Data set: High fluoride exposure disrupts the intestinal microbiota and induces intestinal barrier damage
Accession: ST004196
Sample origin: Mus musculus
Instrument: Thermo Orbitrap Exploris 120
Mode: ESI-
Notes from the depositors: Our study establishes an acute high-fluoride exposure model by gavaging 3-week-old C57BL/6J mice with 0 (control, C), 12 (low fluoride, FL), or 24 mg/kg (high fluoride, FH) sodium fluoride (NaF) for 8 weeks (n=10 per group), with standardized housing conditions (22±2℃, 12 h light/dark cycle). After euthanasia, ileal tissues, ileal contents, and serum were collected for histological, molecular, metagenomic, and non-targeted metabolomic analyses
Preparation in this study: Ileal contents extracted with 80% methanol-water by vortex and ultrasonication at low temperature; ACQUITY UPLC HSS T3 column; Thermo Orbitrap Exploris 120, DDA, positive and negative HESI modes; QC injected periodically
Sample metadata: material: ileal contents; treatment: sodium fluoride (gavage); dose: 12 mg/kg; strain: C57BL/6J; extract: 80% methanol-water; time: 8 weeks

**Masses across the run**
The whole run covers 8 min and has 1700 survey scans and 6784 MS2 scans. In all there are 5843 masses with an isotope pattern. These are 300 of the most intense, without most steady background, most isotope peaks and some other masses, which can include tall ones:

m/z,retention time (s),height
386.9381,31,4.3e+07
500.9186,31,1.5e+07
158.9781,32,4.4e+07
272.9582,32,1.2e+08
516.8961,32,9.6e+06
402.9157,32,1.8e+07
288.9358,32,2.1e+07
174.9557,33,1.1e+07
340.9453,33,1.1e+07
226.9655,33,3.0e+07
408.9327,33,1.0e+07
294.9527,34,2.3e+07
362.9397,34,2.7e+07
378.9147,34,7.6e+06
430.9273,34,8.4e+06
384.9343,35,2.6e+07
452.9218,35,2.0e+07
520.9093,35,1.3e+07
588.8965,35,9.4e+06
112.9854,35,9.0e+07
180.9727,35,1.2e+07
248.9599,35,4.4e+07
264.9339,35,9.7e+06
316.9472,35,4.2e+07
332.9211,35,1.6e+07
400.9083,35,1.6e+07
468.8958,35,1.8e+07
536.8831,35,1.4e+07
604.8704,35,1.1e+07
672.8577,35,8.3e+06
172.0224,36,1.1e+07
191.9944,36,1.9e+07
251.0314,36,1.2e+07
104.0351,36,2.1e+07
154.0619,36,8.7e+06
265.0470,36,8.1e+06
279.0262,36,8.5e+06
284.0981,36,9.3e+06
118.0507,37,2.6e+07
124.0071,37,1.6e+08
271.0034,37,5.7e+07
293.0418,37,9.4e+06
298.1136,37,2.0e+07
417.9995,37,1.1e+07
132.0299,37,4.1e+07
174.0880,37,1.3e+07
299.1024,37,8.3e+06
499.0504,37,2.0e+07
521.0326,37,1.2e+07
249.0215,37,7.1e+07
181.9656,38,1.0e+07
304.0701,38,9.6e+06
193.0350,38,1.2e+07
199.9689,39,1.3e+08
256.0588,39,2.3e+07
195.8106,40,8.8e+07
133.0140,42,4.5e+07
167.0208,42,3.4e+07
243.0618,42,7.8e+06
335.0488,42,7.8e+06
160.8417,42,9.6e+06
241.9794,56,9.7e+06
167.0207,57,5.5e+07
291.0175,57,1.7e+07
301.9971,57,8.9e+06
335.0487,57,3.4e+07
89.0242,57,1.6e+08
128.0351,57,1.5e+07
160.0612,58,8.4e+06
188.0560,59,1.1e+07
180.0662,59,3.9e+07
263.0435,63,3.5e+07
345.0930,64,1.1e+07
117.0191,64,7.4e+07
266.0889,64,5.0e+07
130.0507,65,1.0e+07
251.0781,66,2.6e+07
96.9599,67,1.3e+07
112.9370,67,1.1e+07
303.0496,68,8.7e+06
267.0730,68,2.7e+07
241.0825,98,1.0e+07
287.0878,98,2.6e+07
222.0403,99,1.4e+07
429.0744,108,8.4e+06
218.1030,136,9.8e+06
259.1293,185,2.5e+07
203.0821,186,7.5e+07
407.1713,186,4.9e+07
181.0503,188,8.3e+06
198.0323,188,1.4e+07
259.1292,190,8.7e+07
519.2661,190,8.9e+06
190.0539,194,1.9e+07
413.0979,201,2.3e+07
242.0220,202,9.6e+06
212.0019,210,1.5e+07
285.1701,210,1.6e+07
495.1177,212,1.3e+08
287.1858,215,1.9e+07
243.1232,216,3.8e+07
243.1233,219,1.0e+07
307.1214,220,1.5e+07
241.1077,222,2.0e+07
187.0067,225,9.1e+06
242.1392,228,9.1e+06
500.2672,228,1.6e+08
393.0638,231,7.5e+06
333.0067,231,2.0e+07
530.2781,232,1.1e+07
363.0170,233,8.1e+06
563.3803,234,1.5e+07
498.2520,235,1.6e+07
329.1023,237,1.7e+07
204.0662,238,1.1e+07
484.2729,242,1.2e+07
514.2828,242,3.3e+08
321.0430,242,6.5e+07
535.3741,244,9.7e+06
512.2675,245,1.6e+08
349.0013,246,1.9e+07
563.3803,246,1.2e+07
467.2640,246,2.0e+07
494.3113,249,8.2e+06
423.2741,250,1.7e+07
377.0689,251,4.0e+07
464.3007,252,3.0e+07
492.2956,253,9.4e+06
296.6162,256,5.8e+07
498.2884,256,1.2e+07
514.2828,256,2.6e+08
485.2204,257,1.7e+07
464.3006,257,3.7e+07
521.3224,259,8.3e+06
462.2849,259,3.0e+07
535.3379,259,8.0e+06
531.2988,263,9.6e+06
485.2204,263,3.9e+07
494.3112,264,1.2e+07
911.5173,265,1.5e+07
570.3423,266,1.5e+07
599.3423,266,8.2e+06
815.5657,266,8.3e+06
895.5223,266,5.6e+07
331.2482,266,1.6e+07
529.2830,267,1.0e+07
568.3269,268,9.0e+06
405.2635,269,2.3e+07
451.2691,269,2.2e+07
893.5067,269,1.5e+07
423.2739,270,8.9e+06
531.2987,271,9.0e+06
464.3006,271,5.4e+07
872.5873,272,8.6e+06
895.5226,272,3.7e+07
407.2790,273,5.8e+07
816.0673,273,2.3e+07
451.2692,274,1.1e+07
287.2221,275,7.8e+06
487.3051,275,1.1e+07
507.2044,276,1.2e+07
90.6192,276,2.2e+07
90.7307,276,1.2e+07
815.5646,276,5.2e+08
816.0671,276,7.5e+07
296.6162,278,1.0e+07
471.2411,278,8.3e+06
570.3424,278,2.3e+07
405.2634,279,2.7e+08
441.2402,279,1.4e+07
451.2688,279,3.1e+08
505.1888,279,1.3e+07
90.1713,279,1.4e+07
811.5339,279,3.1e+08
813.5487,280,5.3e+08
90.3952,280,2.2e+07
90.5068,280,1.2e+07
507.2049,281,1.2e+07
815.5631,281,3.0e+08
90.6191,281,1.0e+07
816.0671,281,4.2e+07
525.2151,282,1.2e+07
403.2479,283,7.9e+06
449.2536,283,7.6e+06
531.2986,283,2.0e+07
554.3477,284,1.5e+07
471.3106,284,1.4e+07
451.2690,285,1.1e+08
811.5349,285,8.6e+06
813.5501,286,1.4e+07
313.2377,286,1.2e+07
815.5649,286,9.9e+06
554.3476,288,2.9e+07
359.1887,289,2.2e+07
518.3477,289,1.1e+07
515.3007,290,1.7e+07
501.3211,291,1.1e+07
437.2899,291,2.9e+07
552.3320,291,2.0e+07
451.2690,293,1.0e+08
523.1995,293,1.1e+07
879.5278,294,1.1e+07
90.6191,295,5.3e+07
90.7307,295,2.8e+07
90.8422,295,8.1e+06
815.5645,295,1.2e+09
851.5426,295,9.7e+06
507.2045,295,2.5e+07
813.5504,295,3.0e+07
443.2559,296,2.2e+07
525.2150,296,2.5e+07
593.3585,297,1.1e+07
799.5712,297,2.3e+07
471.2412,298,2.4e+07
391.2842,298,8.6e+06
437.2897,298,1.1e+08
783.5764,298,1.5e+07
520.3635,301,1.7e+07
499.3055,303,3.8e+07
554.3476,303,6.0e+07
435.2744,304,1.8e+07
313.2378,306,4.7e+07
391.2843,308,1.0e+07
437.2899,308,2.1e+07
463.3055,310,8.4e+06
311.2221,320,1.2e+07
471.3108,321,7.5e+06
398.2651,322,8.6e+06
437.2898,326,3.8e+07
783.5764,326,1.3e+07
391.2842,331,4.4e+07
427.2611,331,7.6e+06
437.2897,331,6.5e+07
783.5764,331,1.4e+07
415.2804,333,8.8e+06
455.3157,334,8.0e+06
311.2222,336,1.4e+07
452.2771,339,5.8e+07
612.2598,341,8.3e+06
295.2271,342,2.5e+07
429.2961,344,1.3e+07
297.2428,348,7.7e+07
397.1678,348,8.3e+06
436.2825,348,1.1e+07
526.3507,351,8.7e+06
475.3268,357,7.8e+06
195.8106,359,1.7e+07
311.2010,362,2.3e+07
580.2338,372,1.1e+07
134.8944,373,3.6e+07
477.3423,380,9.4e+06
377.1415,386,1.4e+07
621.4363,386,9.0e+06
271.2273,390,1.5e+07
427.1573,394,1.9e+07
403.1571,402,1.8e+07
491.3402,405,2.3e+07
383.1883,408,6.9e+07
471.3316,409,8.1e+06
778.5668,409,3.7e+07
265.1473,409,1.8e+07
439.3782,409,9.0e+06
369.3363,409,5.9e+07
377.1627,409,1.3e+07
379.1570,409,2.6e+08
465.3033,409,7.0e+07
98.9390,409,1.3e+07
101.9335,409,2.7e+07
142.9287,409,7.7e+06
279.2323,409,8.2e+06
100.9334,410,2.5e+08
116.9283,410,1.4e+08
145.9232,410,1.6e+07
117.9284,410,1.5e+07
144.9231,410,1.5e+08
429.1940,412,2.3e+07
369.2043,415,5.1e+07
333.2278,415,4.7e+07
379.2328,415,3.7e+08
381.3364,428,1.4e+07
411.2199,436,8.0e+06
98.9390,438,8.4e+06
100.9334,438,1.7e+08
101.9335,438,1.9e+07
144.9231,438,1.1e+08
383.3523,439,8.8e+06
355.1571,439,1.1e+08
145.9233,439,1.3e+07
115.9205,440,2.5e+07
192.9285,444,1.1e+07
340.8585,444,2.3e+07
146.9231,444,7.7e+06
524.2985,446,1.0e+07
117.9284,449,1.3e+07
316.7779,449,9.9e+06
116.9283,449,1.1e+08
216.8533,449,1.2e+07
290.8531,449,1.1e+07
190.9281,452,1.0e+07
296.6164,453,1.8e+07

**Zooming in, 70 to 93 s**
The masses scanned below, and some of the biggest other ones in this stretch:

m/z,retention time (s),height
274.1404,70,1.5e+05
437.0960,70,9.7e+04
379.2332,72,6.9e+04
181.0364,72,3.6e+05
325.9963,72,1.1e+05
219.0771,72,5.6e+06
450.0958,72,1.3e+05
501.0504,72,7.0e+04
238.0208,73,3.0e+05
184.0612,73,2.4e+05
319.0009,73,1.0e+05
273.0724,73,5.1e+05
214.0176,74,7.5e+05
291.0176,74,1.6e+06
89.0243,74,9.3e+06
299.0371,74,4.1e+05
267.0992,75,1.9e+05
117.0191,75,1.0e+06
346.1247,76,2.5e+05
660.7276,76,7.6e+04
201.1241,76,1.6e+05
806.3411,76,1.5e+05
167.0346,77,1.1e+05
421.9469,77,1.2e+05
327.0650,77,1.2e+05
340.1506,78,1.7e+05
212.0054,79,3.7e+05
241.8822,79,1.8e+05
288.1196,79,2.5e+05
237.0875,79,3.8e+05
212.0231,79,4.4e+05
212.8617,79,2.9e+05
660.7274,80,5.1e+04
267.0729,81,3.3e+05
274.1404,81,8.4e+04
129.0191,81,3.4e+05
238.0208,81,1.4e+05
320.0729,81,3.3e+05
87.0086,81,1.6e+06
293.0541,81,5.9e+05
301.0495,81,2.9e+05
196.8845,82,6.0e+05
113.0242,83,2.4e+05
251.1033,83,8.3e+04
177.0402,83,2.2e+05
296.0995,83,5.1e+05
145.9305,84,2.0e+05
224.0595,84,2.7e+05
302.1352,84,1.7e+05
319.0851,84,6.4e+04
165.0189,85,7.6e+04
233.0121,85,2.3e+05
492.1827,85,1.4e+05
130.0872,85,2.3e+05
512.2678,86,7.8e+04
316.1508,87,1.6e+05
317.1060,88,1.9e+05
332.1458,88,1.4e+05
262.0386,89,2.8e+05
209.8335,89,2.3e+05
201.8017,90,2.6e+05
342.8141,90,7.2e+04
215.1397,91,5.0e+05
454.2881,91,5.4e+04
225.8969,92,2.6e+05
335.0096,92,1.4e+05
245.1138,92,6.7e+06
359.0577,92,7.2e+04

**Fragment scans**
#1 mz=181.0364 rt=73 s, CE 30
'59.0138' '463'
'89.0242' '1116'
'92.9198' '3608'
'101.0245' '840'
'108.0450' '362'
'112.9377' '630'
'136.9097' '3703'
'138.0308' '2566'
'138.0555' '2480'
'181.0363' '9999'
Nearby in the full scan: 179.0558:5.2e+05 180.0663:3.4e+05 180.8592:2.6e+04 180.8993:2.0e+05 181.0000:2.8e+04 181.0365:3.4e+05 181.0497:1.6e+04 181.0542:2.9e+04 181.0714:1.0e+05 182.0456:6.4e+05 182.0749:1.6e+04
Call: Ion C6H5N4O3-, likely [M-H]- of C6H6N4O3; structure open. The spectrum may be mixed.

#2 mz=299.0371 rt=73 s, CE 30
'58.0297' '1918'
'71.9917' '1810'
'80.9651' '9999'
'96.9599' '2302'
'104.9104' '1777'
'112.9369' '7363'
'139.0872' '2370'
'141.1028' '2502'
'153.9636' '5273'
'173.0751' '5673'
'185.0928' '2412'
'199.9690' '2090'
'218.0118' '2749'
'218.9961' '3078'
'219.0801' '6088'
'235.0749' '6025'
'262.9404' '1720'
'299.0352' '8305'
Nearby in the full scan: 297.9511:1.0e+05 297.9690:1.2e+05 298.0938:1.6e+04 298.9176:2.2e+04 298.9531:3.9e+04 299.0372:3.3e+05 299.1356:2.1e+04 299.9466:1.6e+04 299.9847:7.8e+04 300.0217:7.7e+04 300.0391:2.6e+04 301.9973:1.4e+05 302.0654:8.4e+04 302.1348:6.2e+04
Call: Mass differences fit SO3 to 219.0801. Candidate ion formulas, none certain: C8H15N2O6S2- 0.82. The first would be C8H16N2O6S2 as [M-H]-. If C8H15N2O6S2-: assigned product ions: 235.0749 C8H15N2O4S-, 219.0801 C8H15N2O3S-, 218.9961 C7H7O6S-, 218.0118 C7H8NO5S-, 199.9690 C3H6NO5S2-, 185.0928 C8H13N2O3-, 173.0751 C7H13N2OS-, 153.9636 C2H4NO3S2-, 141.1028 C7H13N2O-, 139.0872 C7H11N2O-, 112.9369 HO3S2-, 96.9599 HO4S-, 80.9651 HO3S-, 71.9917 C2H2NS-, 58.0297 C2H4NO-.

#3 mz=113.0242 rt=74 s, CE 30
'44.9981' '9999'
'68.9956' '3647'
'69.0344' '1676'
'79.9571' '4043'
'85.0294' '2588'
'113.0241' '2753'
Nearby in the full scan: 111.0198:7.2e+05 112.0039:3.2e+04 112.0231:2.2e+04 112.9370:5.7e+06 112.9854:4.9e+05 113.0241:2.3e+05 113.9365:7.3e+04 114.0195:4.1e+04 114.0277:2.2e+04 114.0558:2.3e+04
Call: Ion C5H5O3-, likely [M-H]- of C5H6O3; structure open. The spectrum may be mixed.
Peak assignments: m/z 44.9981 CHO2-; m/z 69.0344 C4H5O-; m/z 85.0294 C4H5O2-; m/z 113.0241 precursor
Ranked candidates for C5H6O3 [M-H]-: 2-oxopent-4-enoate, C=CCC(=O)C(=O)O (6%); 3-methyl-2-oxobut-3-enoic acid, C=C(C)C(=O)C(=O)O (6%); other (88%)

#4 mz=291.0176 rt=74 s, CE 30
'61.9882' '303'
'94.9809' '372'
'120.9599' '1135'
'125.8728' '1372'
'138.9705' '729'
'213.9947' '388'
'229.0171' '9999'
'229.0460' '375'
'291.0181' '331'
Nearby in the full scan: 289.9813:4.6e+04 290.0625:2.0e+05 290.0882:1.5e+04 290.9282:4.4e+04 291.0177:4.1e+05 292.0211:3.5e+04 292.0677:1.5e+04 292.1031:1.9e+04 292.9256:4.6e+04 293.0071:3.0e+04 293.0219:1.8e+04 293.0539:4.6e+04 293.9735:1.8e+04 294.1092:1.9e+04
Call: The ion is C10H11O8S-.
Peak assignments: m/z 120.9599 C2HO4S-; m/z 138.9705 C2H3O5S-; m/z 229.0171 C9H9O5S-; m/z 291.0181 precursor

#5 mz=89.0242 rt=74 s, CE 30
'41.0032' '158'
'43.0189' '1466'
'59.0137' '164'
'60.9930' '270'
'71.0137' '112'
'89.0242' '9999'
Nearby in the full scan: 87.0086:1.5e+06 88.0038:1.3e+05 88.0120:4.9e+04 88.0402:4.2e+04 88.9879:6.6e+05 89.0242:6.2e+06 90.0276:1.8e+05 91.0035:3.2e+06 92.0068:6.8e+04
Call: The ion is C3H5O3-. May be an in-source fragment.
Peak assignments: m/z 41.0032 C2HO-; m/z 43.0189 C2H3O-; m/z 59.0137 C2H3O2-; m/z 60.9930 CHO3-; m/z 71.0137 C3H3O2-; m/z 89.0242 precursor

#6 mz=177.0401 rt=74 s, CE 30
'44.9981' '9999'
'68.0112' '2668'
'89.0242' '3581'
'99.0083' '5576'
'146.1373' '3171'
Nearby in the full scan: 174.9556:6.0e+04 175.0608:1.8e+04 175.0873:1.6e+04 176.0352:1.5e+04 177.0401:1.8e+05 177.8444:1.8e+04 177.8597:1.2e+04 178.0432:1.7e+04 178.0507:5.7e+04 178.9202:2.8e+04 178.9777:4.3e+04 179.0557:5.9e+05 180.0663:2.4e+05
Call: The ion is C6H9O6-.
Peak assignments: m/z 44.9981 CHO2-; m/z 89.0242 C3H5O3-; m/z 99.0083 C4H3O3-

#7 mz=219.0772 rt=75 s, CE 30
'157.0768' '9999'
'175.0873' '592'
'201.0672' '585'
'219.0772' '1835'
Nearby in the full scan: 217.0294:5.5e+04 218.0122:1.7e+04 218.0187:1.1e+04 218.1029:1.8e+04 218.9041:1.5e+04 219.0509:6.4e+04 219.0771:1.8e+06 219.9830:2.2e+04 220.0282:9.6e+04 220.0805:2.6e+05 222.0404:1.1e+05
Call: The ion is C11H11N2O3-.
Peak assignments: m/z 157.0768 C10H9N2-; m/z 175.0873 C10H11N2O-; m/z 201.0672 C11H9N2O2-; m/z 219.0772 precursor

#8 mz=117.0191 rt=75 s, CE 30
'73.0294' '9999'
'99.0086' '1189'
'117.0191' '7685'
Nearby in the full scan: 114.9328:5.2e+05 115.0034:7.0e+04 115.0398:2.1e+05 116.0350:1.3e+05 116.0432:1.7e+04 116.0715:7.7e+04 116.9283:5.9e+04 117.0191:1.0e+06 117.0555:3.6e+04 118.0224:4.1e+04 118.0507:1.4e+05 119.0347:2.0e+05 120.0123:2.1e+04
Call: The ion is C4H5O4-. May be an in-source fragment.
Peak assignments: m/z 73.0294 C3H5O2-; m/z 99.0086 C4H3O3-; m/z 117.0191 precursor

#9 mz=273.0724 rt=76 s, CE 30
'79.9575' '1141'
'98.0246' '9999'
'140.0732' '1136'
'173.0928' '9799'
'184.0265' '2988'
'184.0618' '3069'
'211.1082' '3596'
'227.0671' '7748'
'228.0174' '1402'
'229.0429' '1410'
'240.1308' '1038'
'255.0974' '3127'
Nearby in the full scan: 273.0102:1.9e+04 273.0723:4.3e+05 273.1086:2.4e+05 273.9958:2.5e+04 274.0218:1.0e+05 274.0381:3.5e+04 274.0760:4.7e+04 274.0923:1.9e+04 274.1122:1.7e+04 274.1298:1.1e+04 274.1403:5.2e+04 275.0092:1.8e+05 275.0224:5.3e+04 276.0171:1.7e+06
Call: The ion is C10H13N2O7-.
Peak assignments: m/z 98.0246 C4H4NO2-; m/z 173.0928 C7H13N2O3-; m/z 184.0618 C8H10NO4-; m/z 227.0671 C9H11N2O5-

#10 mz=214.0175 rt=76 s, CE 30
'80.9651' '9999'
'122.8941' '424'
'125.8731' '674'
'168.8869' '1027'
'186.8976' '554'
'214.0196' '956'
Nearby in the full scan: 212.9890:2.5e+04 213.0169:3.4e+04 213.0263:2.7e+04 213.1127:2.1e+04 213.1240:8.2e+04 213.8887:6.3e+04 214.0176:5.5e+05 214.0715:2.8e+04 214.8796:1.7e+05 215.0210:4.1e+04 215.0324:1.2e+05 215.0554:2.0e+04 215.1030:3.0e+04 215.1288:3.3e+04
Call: Ion C8H8NO4S-, likely [M-H]- of C8H9NO4S; structure open.
Peak assignments: m/z 80.9651 HO3S-; m/z 214.0196 precursor
Ranked candidates for C8H9NO4S [M-H]-: benzamidomethanesulfonic acid, O=C(NCS(=O)(=O)O)c1ccccc1 (10%); other (90%)

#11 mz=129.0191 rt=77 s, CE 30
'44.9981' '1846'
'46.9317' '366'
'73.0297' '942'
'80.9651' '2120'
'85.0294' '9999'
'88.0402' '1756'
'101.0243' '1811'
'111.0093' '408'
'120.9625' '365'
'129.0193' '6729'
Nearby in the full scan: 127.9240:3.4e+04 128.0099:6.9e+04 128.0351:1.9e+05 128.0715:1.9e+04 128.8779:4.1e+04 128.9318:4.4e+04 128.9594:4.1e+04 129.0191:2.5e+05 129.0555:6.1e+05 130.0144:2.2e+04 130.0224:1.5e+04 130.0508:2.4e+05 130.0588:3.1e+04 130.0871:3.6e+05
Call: Ion C5H5O4-, likely [M-H]- of C5H6O4; structure open.
Peak assignments: m/z 44.9981 CHO2-; m/z 73.0297 C3H5O2-; m/z 85.0294 C4H5O2-; m/z 101.0243 C4H5O3-; m/z 111.0093 C5H3O3-; m/z 129.0193 precursor
Ranked candidates for C5H6O4 [M-H]-: Citraconic acid, CC(=CC(=O)O)C(=O)O (32%); 2-methyl-3,4-dioxobutanoic acid, CC(C(=O)O)C(=O)C=O (7%); O=C1CCC(C(=O)O)O1 (4%); 2,5-dioxopentanoic acid, O=CCCC(=O)C(=O)O (4%); other (53%)

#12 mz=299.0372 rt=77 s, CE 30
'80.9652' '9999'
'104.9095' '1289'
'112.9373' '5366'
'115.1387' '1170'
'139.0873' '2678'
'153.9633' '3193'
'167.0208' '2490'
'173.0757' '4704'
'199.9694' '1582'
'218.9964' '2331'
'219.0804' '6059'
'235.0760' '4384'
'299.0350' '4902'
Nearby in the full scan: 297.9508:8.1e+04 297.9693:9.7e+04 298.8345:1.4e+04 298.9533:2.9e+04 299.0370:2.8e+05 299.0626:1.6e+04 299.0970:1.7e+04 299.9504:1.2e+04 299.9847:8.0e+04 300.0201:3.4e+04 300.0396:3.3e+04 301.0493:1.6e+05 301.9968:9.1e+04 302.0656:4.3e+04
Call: Ion C8H15N2O6S2-, likely [M-H]- of C8H16N2O6S2; structure open.
Peak assignments: m/z 80.9652 HO3S-; m/z 112.9373 HO3S2-; m/z 139.0873 C7H11N2O-; m/z 153.9633 C2H4NO3S2-; m/z 167.0208 C5H11O2S2-; m/z 173.0757 C7H13N2OS-; m/z 199.9694 C3H6NO5S2-; m/z 218.9964 C7H7O6S-; m/z 219.0804 C8H15N2O3S-; m/z 235.0760 C8H15N2O4S-; m/z 299.0350 precursor
Ranked candidates for C8H16N2O6S2 [M-H]-: CC(C)C(NC(=O)C(N)CSS(=O)(=O)O)C(=O)O (in silico) (11%); other (89%)

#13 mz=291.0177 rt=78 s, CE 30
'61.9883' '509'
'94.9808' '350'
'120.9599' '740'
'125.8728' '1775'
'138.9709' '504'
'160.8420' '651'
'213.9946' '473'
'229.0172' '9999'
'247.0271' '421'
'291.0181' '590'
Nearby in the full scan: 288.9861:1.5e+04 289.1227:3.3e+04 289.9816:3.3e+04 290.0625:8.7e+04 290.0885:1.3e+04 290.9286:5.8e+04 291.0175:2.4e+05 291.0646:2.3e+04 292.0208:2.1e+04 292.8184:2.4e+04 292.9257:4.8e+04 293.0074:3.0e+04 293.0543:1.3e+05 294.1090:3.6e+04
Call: The ion is C10H11O8S-.
Peak assignments: m/z 120.9599 C2HO4S-; m/z 138.9709 C2H3O5S-; m/z 229.0172 C9H9O5S-; m/z 247.0271 C9H11O6S-; m/z 291.0181 precursor

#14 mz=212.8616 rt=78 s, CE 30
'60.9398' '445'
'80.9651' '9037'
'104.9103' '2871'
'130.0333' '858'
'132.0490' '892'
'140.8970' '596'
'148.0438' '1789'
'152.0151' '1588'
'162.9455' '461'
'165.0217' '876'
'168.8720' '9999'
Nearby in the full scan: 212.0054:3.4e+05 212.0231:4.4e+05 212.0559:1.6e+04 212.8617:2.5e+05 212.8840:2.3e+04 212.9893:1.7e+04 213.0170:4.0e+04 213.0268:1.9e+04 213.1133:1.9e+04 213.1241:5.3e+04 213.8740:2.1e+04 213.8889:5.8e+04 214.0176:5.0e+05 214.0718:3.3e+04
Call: Reads as inorganic or metal-containing ion.

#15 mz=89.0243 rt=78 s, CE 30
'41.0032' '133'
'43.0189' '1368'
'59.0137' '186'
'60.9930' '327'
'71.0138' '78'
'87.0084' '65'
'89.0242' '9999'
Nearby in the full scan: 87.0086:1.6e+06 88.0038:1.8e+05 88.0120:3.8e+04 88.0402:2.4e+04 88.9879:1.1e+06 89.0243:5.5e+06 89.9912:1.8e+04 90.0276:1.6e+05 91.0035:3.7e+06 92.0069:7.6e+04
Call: The ion is C3H5O3-. May be an in-source fragment.
Peak assignments: m/z 41.0032 C2HO-; m/z 43.0189 C2H3O-; m/z 59.0137 C2H3O2-; m/z 60.9930 CHO3-; m/z 71.0138 C3H3O2-; m/z 89.0242 precursor

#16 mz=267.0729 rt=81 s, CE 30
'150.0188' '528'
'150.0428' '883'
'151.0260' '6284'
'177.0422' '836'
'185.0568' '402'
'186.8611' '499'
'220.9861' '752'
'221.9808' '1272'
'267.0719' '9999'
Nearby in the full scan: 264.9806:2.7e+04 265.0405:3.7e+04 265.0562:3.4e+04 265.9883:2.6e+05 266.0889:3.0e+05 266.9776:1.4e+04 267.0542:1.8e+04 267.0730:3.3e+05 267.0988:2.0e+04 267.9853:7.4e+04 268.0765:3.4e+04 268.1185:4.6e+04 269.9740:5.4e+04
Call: Ion C10H11N4O5-, likely [M-H]- of C10H12N4O5; structure open.
Peak assignments: m/z 150.0188 C7H4NO3-; m/z 150.0428 C7H6N2O2-•; m/z 151.0260 C5H3N4O2-; m/z 177.0422 C7H5N4O2-; m/z 185.0568 C7H9N2O4-; m/z 267.0719 precursor
Ranked candidates for C10H12N4O5 [M-H]-: O=c1[nH]c(=O)c2ncn(C3CC(O)C(CO)O3)c2[nH]1 (13%); xanthosine, O=c1nc(O)c2c(ncn2C2CC(O)C(CO)O2)[nH]1 (11%); O=c1[nH]c2ncn(C3CC(O)C(CO)O3)c(=O)c2[nH]1 (4%); other (72%)

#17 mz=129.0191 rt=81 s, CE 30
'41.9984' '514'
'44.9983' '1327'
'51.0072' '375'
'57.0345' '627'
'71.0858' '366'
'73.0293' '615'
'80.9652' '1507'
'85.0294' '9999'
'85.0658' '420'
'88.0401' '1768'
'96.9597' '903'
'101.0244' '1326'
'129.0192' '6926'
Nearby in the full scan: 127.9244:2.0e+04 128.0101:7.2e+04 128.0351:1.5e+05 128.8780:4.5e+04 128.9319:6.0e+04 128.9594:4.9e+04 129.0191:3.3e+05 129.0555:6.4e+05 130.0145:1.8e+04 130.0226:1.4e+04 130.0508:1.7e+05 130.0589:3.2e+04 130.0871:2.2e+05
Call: The ion is C5H5O4-. May be an in-source fragment.
Peak assignments: m/z 44.9983 CHO2-; m/z 57.0345 C3H5O-; m/z 73.0293 C3H5O2-; m/z 85.0294 C4H5O2-; m/z 101.0244 C4H5O3-; m/z 129.0192 precursor

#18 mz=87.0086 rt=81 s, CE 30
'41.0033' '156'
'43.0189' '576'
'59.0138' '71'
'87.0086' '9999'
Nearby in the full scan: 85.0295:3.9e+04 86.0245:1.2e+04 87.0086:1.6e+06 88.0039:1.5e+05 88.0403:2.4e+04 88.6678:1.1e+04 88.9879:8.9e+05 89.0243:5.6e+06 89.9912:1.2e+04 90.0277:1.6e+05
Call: The ion is C3H3O3-.
Peak assignments: m/z 41.0033 C2HO-; m/z 43.0189 C2H3O-; m/z 59.0138 C2H3O2-; m/z 87.0086 precursor

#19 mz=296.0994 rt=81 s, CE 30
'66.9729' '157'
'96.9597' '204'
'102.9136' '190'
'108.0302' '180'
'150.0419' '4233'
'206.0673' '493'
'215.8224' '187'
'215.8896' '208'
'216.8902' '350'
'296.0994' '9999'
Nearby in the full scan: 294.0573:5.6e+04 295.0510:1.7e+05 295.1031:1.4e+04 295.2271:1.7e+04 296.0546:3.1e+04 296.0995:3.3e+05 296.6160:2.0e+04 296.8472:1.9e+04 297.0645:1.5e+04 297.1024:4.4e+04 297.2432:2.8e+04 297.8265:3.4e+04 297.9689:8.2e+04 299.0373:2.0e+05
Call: Ion C11H14N5O5-, likely [M-H]- of C11H15N5O5; structure open.
Peak assignments: m/z 108.0302 C2H6NO4-; m/z 150.0419 C5H4N5O-; m/z 206.0673 C8H8N5O2-; m/z 296.0994 precursor
Ranked candidates for C11H15N5O5 [M-H]-: 2-O-Methylguanosine, COC1C(O)C(CO)OC1n1cnc2c(=O)[nH]c(N)nc21 (22%); CC1(O)C(O)C(CO)OC1n1cnc2c(=O)[nH]c(N)nc21 (13%); CC1(O)C(Nc2nc3nc[nH]c3c(=O)[nH]2)OC(CO)C1O (4%); other (61%)

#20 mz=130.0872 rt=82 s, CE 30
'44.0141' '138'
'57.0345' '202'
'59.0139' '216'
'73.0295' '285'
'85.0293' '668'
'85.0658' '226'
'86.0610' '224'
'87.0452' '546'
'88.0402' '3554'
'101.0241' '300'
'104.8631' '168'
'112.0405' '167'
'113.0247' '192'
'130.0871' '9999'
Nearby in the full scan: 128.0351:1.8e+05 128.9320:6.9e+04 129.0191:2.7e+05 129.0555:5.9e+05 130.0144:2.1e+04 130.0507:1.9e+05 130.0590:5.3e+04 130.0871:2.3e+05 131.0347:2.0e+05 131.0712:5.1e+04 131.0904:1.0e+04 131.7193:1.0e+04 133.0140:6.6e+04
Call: Ion C6H12NO2-, likely [M-H]- of C6H13NO2; structure open. Likely class: Carboxylic acids and derivatives.
Peak assignments: m/z 57.0345 C3H5O-; m/z 59.0139 C2H3O2-; m/z 73.0295 C3H5O2-; m/z 85.0293 C4H5O2-; m/z 85.0658 C5H9O-; m/z 86.0610 C4H8NO-; m/z 87.0452 C4H7O2-; m/z 88.0402 C3H6NO2-; m/z 130.0871 precursor
Ranked candidates for C6H13NO2 [M-H]-: Leucine, CC(C)CC(N)C(=O)O (23%); 2-(propan-2-ylamino)propanoic acid, CC(C)NC(C)C(=O)O (6%); Isoleucine, CCC(C)C(N)C(=O)O (4%); other (67%)

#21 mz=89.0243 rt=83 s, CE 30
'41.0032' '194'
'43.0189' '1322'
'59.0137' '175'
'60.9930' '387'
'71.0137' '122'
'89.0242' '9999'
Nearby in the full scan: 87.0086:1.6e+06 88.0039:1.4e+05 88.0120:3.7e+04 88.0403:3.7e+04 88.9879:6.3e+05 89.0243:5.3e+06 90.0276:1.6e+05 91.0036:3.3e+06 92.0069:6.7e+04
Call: The ion is C3H5O3-. May be an in-source fragment.
Peak assignments: m/z 41.0032 C2HO-; m/z 43.0189 C2H3O-; m/z 59.0137 C2H3O2-; m/z 60.9930 CHO3-; m/z 71.0137 C3H3O2-; m/z 89.0242 precursor

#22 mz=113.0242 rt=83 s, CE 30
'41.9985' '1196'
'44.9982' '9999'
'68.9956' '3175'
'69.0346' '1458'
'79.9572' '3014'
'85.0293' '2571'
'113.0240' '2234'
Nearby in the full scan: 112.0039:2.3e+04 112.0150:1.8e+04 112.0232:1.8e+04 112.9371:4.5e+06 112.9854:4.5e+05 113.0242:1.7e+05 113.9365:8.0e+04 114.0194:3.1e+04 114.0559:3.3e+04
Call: The ion is C5H5O3-.
Peak assignments: m/z 44.9982 CHO2-; m/z 69.0346 C4H5O-; m/z 85.0293 C4H5O2-; m/z 113.0240 precursor

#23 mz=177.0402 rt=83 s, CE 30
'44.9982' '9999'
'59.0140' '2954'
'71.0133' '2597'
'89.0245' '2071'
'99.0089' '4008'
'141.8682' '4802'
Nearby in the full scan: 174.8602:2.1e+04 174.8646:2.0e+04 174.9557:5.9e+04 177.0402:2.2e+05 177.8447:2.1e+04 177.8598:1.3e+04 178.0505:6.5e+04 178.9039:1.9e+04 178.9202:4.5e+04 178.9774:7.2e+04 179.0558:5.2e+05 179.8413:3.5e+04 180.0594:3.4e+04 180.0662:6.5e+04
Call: The ion is C6H9O6-.
Peak assignments: m/z 44.9982 CHO2-; m/z 59.0140 C2H3O2-; m/z 71.0133 C3H3O2-; m/z 89.0245 C3H5O3-; m/z 99.0089 C4H3O3-

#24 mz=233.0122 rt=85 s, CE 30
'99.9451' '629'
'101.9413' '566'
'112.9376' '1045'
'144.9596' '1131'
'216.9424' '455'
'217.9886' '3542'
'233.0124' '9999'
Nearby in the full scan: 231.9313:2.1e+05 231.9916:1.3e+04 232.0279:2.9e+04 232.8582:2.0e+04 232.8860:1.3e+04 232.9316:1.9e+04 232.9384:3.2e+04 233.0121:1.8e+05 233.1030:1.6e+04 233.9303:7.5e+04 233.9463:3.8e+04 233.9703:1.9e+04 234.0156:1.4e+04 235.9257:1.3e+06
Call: Reads as inorganic or metal-containing ion.

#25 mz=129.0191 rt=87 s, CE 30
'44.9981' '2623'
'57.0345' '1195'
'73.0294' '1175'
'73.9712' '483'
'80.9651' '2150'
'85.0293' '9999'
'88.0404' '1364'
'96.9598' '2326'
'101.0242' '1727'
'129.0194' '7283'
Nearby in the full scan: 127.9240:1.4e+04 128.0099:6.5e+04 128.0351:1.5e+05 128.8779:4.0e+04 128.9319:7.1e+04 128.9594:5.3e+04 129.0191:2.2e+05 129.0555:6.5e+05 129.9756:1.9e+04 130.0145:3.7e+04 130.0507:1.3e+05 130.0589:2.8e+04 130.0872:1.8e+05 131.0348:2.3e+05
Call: The ion is C5H5O4-. May be an in-source fragment.
Peak assignments: m/z 44.9981 CHO2-; m/z 57.0345 C3H5O-; m/z 73.0294 C3H5O2-; m/z 85.0293 C4H5O2-; m/z 101.0242 C4H5O3-; m/z 129.0194 precursor

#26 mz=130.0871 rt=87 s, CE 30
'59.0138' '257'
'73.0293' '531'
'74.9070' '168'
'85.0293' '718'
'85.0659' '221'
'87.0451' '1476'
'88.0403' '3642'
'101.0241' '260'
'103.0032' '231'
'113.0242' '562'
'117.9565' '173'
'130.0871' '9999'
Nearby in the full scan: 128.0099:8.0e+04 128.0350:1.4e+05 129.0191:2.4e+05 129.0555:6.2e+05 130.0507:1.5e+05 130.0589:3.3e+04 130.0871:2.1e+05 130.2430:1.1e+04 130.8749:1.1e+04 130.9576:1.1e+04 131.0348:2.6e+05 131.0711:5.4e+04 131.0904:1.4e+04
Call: Ion C6H12NO2-, likely [M-H]- of C6H13NO2; structure open. Likely class: Carboxylic acids and derivatives.
Peak assignments: m/z 59.0138 C2H3O2-; m/z 73.0293 C3H5O2-; m/z 85.0293 C4H5O2-; m/z 85.0659 C5H9O-; m/z 87.0451 C4H7O2-; m/z 88.0403 C3H6NO2-; m/z 130.0871 precursor
Ranked candidates for C6H13NO2 [M-H]-: Leucine, CC(C)CC(N)C(=O)O (11%); 2-(propan-2-ylamino)propanoic acid, CC(C)NC(C)C(=O)O (6%); Isoleucine, CCC(C)C(N)C(=O)O (4%); other (79%)

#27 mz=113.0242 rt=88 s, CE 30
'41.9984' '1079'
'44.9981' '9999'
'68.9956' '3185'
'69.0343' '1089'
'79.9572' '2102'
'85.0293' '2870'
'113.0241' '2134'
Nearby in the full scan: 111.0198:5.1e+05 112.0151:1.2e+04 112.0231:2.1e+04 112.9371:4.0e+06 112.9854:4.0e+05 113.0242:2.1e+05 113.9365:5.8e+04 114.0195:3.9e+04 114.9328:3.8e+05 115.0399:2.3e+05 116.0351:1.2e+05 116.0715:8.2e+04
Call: The ion is C5H5O3-.
Peak assignments: m/z 44.9981 CHO2-; m/z 69.0343 C4H5O-; m/z 85.0293 C4H5O2-; m/z 113.0241 precursor

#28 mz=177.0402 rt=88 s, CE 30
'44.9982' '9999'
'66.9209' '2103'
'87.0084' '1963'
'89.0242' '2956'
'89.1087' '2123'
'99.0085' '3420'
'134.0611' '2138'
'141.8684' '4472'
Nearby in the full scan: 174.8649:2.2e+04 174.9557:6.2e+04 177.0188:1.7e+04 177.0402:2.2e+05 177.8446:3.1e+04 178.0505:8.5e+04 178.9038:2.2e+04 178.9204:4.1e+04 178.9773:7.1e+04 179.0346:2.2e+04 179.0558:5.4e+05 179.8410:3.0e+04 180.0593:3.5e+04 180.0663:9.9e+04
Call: The ion is C6H9O6-.
Peak assignments: m/z 44.9982 CHO2-; m/z 87.0084 C3H3O3-; m/z 89.0242 C3H5O3-; m/z 99.0085 C4H3O3-

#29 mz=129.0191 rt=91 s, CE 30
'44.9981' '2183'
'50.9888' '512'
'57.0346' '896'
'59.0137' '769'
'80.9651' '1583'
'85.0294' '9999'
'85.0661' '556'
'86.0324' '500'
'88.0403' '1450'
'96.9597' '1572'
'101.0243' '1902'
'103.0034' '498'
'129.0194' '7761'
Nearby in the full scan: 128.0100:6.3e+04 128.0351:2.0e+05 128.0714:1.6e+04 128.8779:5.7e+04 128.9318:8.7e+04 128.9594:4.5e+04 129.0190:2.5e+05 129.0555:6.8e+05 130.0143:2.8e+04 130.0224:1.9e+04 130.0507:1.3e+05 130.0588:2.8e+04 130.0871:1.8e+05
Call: The ion is C5H5O4-. May be an in-source fragment.
Peak assignments: m/z 44.9981 CHO2-; m/z 57.0346 C3H5O-; m/z 59.0137 C2H3O2-; m/z 85.0294 C4H5O2-; m/z 101.0243 C4H5O3-; m/z 103.0034 C3H3O4-; m/z 129.0194 precursor

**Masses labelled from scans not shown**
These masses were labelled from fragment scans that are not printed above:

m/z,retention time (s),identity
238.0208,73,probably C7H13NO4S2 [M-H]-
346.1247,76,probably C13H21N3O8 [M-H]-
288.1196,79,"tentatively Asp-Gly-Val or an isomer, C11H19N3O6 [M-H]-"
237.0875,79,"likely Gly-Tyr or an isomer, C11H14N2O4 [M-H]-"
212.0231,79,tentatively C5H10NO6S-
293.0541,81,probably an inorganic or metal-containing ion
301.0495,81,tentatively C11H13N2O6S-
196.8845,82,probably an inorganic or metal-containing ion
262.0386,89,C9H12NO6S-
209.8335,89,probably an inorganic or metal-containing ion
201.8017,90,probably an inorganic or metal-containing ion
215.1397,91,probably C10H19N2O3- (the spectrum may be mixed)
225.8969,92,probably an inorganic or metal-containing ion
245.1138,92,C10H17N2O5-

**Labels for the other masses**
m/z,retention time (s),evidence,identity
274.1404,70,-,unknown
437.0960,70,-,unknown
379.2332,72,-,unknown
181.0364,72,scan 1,probably C6H6N4O3 [M-H]- (the spectrum may be mixed)
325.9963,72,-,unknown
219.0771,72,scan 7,C11H11N2O3-
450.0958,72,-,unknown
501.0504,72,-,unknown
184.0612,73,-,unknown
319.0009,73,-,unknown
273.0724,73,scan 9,C10H13N2O7-
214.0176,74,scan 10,probably C8H9NO4S [M-H]-
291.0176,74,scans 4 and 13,C10H11O8S-
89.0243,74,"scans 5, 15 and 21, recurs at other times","C3H5O3- (perhaps background, or a peak's tail)"
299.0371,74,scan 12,probably C8H16N2O6S2 [M-H]-
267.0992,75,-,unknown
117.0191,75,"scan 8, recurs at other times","C4H5O4- (perhaps background, or a peak's tail)"
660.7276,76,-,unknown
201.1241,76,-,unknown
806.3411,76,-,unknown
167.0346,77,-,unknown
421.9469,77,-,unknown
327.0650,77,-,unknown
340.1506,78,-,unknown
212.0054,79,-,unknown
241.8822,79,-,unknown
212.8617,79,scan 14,probably an inorganic or metal-containing ion
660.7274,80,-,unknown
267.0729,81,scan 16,probably C10H12N4O5 [M-H]-
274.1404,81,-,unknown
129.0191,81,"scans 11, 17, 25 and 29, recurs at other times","probably C5H6O4 [M-H]- (perhaps background, or a peak's tail)"
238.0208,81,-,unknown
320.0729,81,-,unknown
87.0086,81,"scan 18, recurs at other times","C3H3O3- (perhaps background, or a peak's tail)"
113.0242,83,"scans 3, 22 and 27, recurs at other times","probably C5H6O3 [M-H]- (the spectrum may be mixed) (perhaps background, or a peak's tail)"
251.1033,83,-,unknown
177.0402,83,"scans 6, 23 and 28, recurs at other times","C6H9O6- (perhaps background, or a peak's tail)"
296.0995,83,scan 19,probably C11H15N5O5 [M-H]-
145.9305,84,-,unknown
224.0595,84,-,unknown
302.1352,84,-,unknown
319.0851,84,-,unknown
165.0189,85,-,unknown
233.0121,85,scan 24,probably an inorganic or metal-containing ion
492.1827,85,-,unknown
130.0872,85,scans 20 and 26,probably C6H13NO2 [M-H]-
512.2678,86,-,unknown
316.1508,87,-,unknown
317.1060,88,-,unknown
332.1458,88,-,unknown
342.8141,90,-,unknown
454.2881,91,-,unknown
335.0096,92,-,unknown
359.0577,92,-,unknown